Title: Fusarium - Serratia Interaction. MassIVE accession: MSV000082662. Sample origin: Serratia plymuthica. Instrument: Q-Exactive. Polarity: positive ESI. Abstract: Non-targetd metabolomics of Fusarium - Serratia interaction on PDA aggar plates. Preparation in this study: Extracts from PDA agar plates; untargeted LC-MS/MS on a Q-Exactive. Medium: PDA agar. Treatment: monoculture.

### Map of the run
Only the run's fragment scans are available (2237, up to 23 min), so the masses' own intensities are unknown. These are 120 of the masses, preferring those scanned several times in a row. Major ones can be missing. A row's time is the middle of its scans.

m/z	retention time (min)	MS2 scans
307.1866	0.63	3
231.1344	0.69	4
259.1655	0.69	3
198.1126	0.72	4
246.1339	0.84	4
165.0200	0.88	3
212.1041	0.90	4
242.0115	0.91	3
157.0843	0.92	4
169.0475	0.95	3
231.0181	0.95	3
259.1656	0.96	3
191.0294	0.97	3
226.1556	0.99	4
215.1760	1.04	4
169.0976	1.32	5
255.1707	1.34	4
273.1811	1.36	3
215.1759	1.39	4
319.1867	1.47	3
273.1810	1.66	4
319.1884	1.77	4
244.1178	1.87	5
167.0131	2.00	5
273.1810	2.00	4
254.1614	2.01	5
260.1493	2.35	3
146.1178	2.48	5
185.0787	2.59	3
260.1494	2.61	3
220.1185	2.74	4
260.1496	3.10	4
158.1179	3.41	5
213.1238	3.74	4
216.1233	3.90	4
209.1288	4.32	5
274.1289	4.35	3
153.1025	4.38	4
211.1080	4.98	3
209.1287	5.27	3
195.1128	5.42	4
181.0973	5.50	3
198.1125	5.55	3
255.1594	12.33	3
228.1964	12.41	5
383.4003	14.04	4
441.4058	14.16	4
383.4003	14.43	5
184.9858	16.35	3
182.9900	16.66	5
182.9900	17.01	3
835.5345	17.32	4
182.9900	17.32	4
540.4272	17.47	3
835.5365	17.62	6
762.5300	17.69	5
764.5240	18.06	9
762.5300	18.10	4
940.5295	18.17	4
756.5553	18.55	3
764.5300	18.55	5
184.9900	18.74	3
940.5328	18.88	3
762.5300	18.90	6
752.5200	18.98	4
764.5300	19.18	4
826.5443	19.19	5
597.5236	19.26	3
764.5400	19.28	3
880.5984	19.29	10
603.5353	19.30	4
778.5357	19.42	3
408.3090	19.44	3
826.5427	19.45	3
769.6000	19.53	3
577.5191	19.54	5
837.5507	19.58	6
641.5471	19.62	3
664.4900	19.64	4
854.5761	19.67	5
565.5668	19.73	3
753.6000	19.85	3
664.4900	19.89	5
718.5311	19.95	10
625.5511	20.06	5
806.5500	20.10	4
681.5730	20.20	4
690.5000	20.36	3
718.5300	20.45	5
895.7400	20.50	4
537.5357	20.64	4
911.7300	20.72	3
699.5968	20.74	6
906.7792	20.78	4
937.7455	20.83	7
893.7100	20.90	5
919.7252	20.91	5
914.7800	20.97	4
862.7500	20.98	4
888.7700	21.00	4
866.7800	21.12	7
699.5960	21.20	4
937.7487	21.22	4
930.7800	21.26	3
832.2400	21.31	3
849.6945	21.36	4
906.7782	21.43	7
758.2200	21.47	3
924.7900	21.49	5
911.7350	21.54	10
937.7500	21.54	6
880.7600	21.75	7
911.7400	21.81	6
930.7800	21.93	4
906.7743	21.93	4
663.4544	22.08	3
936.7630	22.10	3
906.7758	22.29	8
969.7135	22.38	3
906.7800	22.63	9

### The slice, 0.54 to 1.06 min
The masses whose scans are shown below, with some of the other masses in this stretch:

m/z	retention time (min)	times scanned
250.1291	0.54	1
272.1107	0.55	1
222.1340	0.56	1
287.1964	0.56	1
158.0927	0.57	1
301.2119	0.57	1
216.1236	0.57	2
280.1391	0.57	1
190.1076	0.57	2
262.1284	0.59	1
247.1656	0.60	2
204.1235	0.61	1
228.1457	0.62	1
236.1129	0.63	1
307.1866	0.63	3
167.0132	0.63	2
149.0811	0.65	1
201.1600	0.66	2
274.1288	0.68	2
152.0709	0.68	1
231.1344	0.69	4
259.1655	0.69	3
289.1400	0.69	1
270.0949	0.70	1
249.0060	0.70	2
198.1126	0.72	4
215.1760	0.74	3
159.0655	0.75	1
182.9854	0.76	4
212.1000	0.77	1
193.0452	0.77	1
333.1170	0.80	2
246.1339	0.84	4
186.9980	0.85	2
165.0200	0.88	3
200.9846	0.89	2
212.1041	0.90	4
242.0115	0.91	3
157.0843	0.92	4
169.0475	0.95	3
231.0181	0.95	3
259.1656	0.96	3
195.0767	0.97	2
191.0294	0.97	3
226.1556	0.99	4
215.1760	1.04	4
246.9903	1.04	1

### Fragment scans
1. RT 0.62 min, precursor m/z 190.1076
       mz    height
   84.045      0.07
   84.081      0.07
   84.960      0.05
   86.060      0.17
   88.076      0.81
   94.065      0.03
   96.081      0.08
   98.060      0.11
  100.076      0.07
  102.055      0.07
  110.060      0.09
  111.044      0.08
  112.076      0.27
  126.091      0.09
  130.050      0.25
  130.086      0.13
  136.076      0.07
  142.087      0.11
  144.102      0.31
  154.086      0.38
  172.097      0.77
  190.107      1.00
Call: Ion formula C8H16NO4+; adduct and structure open.
Peaks: 190.107 precursor; 172.097 C8H14NO3+; 154.086 C8H12NO2+; 144.102 C7H14NO2+; 142.087 C7H12NO2+; 136.076 C8H10NO+; 130.086 C6H12NO2+; 130.050 C5H8NO3+; 126.091 C7H12NO+; 112.076 C6H10NO+; 111.044 C6H7O2+; 110.060 C6H8NO+; 102.055 C4H8NO2+; 100.076 C5H10NO+; 98.060 C5H8NO+; 96.081 C6H10N+; 88.076 C4H10NO+; 86.060 C4H8NO+; 84.081 C5H10N+; 84.045 C4H6NO+

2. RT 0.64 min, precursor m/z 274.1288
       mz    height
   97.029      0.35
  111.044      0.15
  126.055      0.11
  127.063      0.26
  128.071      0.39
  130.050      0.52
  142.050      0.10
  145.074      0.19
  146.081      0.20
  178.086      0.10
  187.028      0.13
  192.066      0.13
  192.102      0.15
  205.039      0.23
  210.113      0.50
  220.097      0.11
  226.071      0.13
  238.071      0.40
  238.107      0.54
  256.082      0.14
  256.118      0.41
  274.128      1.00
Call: Tentative composition C12H20NO6+.
Peaks: 274.128 precursor; 256.118 C12H18NO5+; 238.107 C12H16NO4+; 226.071 C10H12NO5+; 220.097 C12H14NO3+; 210.113 C11H16NO3+; 192.102 C11H14NO2+; 192.066 C10H10NO3+; 178.086 C10H12NO2+; 146.081 C6H12NO3+; 142.050 C6H8NO3+; 130.050 C5H8NO3+; 128.071 C6H10NO2+; 126.055 C6H8NO2+; 111.044 C6H7O2+; 97.029 C5H5O2+

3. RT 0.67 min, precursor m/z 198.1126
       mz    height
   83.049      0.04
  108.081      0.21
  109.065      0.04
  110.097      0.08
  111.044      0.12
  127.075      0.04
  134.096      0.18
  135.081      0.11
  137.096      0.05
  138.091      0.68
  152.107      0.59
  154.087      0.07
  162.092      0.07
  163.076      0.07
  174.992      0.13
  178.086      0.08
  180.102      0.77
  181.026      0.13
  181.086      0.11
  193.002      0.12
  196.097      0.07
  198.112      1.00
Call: Ion formula C10H16NO3+; adduct and structure open.
Peaks: 198.112 precursor; 181.086 C10H13O3+; 180.102 C10H14NO2+; 163.076 C10H11O2+; 162.092 C10H12NO+; 154.087 C8H12NO2+; 152.107 C9H14NO+; 138.091 C8H12NO+; 137.096 C9H13O+; 135.081 C9H11O+; 134.096 C9H12N+; 127.075 C7H11O2+; 111.044 C6H7O2+; 110.097 C7H12N+; 109.065 C7H9O+; 108.081 C7H10N+; 83.049 C5H7O+

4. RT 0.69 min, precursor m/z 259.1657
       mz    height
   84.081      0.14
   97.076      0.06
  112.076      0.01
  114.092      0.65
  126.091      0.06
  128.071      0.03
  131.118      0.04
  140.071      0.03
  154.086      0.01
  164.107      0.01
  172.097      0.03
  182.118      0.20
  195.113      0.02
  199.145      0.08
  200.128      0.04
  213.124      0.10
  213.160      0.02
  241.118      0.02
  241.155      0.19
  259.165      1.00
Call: C12H23N2O4+; most likely C12H22N2O4 as [M+H]+. No structure assigned.
Peaks: 259.165 precursor; 241.155 C12H21N2O3+; 213.124 C10H17N2O3+; 200.128 C10H18NO3+; 199.145 C10H19N2O2+; 182.118 C10H16NO2+; 172.097 C8H14NO3+; 140.071 C7H10NO2+; 131.118 C6H15N2O+; 128.071 C6H10NO2+; 126.091 C7H12NO+; 114.092 C6H12NO+; 97.076 C5H9N2+; 84.081 C5H10N+
Structure candidates for C12H22N2O4 [M+H]+, most likely first: CC(=O)NCCCCNC(=O)CCCCC(=O)O (in silico), p=0.15; not listed, p=0.85

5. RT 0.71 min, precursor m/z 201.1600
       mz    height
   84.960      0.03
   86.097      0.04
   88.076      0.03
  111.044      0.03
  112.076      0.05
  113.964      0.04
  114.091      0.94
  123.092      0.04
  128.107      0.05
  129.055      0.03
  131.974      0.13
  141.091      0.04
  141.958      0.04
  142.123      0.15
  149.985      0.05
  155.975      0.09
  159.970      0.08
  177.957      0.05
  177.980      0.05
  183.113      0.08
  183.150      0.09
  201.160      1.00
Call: C10H21N2O2+; most likely C10H20N2O2 as [M+H]+. No structure assigned.
Peaks: 201.160 precursor; 183.150 C10H19N2O+; 142.123 C8H16NO+; 128.107 C7H14NO+; 123.092 C7H11N2+; 114.091 C6H12NO+; 112.076 C6H10NO+; 86.097 C5H12N+

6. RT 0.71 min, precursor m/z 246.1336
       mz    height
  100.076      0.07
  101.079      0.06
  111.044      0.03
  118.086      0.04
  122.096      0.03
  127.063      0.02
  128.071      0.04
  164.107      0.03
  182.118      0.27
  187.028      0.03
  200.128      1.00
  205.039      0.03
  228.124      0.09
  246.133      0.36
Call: C11H20NO5+; most likely C11H19NO5 as [M+H]+. No structure assigned. Class: Carboxylic acids and derivatives.
Peaks: 246.133 precursor; 228.124 C11H18NO4+; 200.128 C10H18NO3+; 182.118 C10H16NO2+; 128.071 C6H10NO2+; 100.076 C5H10NO+

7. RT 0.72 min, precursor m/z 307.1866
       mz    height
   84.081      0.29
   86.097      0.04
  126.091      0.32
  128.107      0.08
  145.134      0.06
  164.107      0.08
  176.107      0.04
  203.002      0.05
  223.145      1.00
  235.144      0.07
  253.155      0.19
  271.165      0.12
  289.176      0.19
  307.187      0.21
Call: C13H27N2O6+; most likely C13H26N2O6 as [M+H]+. No structure assigned. Class: Organooxygen compounds.
Peaks: 307.187 precursor; 289.176 C13H25N2O5+; 271.165 C13H23N2O4+; 253.155 C13H21N2O3+; 235.144 C13H19N2O2+; 223.145 C12H19N2O2+; 164.107 C10H14NO+; 145.134 C7H17N2O+; 128.107 C7H14NO+; 126.091 C7H12NO+; 84.081 C5H10N+
Structure candidates for C13H26N2O6 [M+H]+, most likely first: CC(=O)NCCCCCNCC(=O)C(O)C(O)C(O)CO (in silico), p=0.18; CC(=O)NCCCCCNCC1(O)OC(CO)C(O)C1O (in silico), p=0.03; not listed, p=0.79

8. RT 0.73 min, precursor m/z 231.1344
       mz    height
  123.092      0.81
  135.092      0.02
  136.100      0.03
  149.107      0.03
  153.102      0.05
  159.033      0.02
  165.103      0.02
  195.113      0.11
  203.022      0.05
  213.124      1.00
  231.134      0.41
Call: C10H19N2O4+; most likely C10H18N2O4 as [M+H]+. No structure assigned.
Peaks: 231.134 precursor; 213.124 C10H17N2O3+; 195.113 C10H15N2O2+; 153.102 C8H13N2O+; 123.092 C7H11N2+

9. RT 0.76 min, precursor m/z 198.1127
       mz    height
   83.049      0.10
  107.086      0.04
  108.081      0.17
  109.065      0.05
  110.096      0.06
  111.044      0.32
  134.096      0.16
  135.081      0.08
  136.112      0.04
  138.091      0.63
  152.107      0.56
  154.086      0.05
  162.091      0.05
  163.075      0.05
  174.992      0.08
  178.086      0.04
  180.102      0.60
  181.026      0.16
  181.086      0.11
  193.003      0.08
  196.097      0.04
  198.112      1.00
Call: Ion formula C10H16NO3+; adduct and structure open.
Peaks: 198.112 precursor; 181.086 C10H13O3+; 180.102 C10H14NO2+; 163.075 C10H11O2+; 162.091 C10H12NO+; 154.086 C8H12NO2+; 152.107 C9H14NO+; 138.091 C8H12NO+; 136.112 C9H14N+; 135.081 C9H11O+; 134.096 C9H12N+; 111.044 C6H7O2+; 110.096 C7H12N+; 109.065 C7H9O+; 108.081 C7H10N+; 107.086 C8H11+; 83.049 C5H7O+

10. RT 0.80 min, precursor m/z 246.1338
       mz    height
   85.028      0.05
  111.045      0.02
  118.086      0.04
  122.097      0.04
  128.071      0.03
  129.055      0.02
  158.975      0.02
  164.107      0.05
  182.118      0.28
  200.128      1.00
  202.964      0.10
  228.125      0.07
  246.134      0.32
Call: C11H20NO5+; most likely C11H19NO5 as [M+H]+. No structure assigned. Class: Carboxylic acids and derivatives.
Peaks: 246.134 precursor; 228.125 C11H18NO4+; 200.128 C10H18NO3+; 182.118 C10H16NO2+; 164.107 C10H14NO+; 118.086 C5H12NO2+; 85.028 C4H5O2+

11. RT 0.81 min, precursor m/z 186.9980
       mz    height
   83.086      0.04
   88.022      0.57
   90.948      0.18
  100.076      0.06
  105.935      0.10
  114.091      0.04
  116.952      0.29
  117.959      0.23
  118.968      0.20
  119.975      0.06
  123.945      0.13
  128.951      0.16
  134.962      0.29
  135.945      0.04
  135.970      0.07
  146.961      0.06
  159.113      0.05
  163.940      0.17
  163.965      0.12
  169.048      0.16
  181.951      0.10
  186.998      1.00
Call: Likely inorganic or metal-containing ion.

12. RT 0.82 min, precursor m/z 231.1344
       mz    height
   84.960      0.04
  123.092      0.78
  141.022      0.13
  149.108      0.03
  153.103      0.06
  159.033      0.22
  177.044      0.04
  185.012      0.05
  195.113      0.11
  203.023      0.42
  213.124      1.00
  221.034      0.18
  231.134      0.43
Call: C10H19N2O4+; most likely C10H18N2O4 as [M+H]+. No structure assigned.
Peaks: 231.134 precursor; 213.124 C10H17N2O3+; 195.113 C10H15N2O2+; 153.103 C8H13N2O+; 123.092 C7H11N2+

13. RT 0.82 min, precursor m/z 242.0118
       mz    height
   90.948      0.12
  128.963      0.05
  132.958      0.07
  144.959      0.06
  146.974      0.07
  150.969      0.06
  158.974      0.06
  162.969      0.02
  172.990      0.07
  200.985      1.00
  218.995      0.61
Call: Likely inorganic or metal-containing ion.

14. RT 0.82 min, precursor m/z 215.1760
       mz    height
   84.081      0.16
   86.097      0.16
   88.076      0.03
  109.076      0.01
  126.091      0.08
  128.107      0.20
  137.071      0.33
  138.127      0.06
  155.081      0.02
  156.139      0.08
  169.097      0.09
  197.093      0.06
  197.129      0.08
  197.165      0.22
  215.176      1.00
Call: C11H23N2O2+; most likely C11H22N2O2 as [M+H]+. No structure assigned.
Peaks: 215.176 precursor; 197.165 C11H21N2O+; 156.139 C9H18NO+; 138.127 C9H16N+; 128.107 C7H14NO+; 126.091 C7H12NO+; 88.076 C4H10NO+; 86.097 C5H12N+; 84.081 C5H10N+

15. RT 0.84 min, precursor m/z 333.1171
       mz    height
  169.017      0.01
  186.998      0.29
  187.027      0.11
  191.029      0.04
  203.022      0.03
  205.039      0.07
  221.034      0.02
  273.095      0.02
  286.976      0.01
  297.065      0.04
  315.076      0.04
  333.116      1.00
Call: Tentative composition C12H22NaO9+. A better scan would help confirm this.

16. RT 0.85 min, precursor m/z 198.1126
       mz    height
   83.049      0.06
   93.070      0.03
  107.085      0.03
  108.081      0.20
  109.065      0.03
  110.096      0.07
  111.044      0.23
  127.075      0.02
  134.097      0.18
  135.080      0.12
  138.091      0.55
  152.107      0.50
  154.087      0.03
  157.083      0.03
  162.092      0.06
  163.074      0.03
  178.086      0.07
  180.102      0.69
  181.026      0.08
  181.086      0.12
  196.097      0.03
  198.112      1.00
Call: Ion formula C10H16NO3+; adduct and structure open.
Peaks: 198.112 precursor; 181.086 C10H13O3+; 180.102 C10H14NO2+; 162.092 C10H12NO+; 152.107 C9H14NO+; 138.091 C8H12NO+; 135.080 C9H11O+; 134.097 C9H12N+; 111.044 C6H7O2+; 110.096 C7H12N+; 108.081 C7H10N+; 107.085 C8H11+; 93.070 C7H9+; 83.049 C5H7O+

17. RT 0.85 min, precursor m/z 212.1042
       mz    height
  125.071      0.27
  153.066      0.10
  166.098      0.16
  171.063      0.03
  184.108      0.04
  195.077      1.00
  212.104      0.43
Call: C9H14N3O3+; most likely C9H13N3O3 as [M+H]+. No structure assigned. Class: Carboxylic acids and derivatives.
Peaks: 212.104 precursor; 195.077 C9H11N2O3+; 166.098 C8H12N3O+; 153.066 C7H9N2O2+; 125.071 C6H9N2O+

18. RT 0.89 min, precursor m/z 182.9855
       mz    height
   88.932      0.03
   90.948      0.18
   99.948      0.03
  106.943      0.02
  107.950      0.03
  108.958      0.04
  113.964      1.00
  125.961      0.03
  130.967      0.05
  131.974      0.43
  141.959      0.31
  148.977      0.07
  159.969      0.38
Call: Likely inorganic or metal-containing ion.

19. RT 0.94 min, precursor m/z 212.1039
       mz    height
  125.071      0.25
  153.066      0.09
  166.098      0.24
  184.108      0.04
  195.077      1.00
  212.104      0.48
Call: C9H14N3O3+; most likely C9H13N3O3 as [M+H]+. No structure assigned.
Peaks: 212.104 precursor; 195.077 C9H11N2O3+; 184.108 C8H14N3O2+; 166.098 C8H12N3O+; 153.066 C7H9N2O2+; 125.071 C6H9N2O+

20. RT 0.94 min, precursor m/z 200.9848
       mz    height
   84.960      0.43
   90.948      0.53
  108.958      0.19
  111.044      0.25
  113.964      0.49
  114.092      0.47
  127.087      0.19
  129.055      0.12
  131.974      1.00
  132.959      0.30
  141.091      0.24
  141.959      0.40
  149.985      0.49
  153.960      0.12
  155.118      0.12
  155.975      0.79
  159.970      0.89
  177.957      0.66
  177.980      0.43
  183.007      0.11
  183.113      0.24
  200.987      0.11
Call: Likely inorganic or metal-containing ion.

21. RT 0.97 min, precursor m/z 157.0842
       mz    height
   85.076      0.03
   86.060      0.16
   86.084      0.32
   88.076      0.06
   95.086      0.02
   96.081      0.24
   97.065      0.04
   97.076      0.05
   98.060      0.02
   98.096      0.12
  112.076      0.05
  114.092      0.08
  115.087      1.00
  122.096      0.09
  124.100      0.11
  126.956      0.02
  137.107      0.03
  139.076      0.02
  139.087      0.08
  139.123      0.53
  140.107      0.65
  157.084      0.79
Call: Fragments with one fitting formula: 122.096 C8H12N+, 115.087 C5H11N2O+, 88.076 C4H10NO+, 86.060 C4H8NO+. No confident formula. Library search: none.

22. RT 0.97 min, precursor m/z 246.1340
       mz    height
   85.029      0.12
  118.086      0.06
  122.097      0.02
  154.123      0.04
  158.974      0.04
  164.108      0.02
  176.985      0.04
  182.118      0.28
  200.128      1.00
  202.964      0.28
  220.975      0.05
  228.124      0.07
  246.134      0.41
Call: C11H20NO5+; most likely C11H19NO5 as [M+H]+. No structure assigned.
Peaks: 246.134 precursor; 228.124 C11H18NO4+; 200.128 C10H18NO3+; 182.118 C10H16NO2+; 118.086 C5H12NO2+; 85.029 C4H5O2+

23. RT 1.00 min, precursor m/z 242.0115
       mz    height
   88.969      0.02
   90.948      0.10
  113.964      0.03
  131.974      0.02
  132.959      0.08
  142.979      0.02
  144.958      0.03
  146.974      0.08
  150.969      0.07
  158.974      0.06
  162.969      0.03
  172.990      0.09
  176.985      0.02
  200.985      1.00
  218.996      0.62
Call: Likely inorganic or metal-containing ion.

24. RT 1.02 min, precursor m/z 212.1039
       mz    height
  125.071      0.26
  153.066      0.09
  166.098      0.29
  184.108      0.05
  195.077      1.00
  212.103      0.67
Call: C9H14N3O3+; most likely C9H13N3O3 as [M+H]+. No structure assigned.
Peaks: 212.103 precursor; 195.077 C9H11N2O3+; 184.108 C8H14N3O2+; 166.098 C8H12N3O+; 153.066 C7H9N2O2+; 125.071 C6H9N2O+

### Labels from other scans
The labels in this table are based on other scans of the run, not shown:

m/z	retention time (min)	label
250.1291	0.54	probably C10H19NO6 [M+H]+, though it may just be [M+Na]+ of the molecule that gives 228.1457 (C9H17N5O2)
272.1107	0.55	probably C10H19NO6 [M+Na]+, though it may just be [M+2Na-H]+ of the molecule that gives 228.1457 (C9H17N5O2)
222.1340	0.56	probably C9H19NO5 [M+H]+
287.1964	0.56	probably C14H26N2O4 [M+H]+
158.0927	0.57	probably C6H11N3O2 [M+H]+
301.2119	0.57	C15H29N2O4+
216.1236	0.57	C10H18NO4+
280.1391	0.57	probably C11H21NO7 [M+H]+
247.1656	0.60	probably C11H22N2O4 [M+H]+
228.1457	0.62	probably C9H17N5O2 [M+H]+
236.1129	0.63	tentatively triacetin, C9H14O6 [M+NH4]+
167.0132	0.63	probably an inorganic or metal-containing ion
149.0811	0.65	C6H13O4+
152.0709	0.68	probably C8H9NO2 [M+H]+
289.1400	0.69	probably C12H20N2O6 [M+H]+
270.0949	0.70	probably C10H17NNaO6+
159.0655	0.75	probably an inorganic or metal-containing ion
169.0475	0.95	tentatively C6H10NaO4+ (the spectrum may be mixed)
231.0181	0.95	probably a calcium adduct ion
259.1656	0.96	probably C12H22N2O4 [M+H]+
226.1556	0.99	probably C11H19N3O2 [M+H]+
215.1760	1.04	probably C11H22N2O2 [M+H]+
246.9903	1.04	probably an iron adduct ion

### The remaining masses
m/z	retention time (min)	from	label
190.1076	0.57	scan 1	C8H16NO4+
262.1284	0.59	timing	probably [M+H-H2O]+ of the molecule that gives 280.1391 (C11H21NO7)
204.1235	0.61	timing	probably [M+H-H2O]+ of the molecule that gives 222.1340 (C9H19NO5)
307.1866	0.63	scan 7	probably C13H26N2O6 [M+H]+
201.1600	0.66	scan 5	probably C10H20N2O2 [M+H]+
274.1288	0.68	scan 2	tentatively C12H20NO6+
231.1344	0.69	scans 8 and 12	probably C10H18N2O4 [M+H]+
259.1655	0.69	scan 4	probably C12H22N2O4 [M+H]+
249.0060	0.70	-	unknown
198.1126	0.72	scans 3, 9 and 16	C10H16NO3+
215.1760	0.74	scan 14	probably C11H22N2O2 [M+H]+
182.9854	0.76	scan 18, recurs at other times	probably an inorganic or metal-containing ion (perhaps background, or a peak's tail)
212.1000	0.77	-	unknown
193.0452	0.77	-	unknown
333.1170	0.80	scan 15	tentatively C12H22NaO9+
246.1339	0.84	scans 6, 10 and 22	probably C11H19NO5 [M+H]+
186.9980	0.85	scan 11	probably an inorganic or metal-containing ion
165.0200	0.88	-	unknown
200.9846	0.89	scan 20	probably an inorganic or metal-containing ion
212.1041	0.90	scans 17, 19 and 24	probably C9H13N3O3 [M+H]+
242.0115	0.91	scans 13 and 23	probably an inorganic or metal-containing ion
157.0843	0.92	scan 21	unknown
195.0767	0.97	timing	probably [M+H-NH3]+ of the molecule that gives 212.1041 (C9H13N3O3)
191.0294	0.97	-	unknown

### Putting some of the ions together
- At 0.56 min, 2 masses probably come from one molecule, C9H19NO5: 222.1340 [M+H]+ and 204.1235 [M+H-H2O]+.
- At 0.57 min, 2 masses probably come from one molecule, C11H21NO7: 280.1391 [M+H]+ and 262.1284 [M+H-H2O]+.
- At 0.90 min, 2 masses probably come from one molecule, C9H13N3O3: 212.1041 [M+H]+ and 195.0767 [M+H-NH3]+.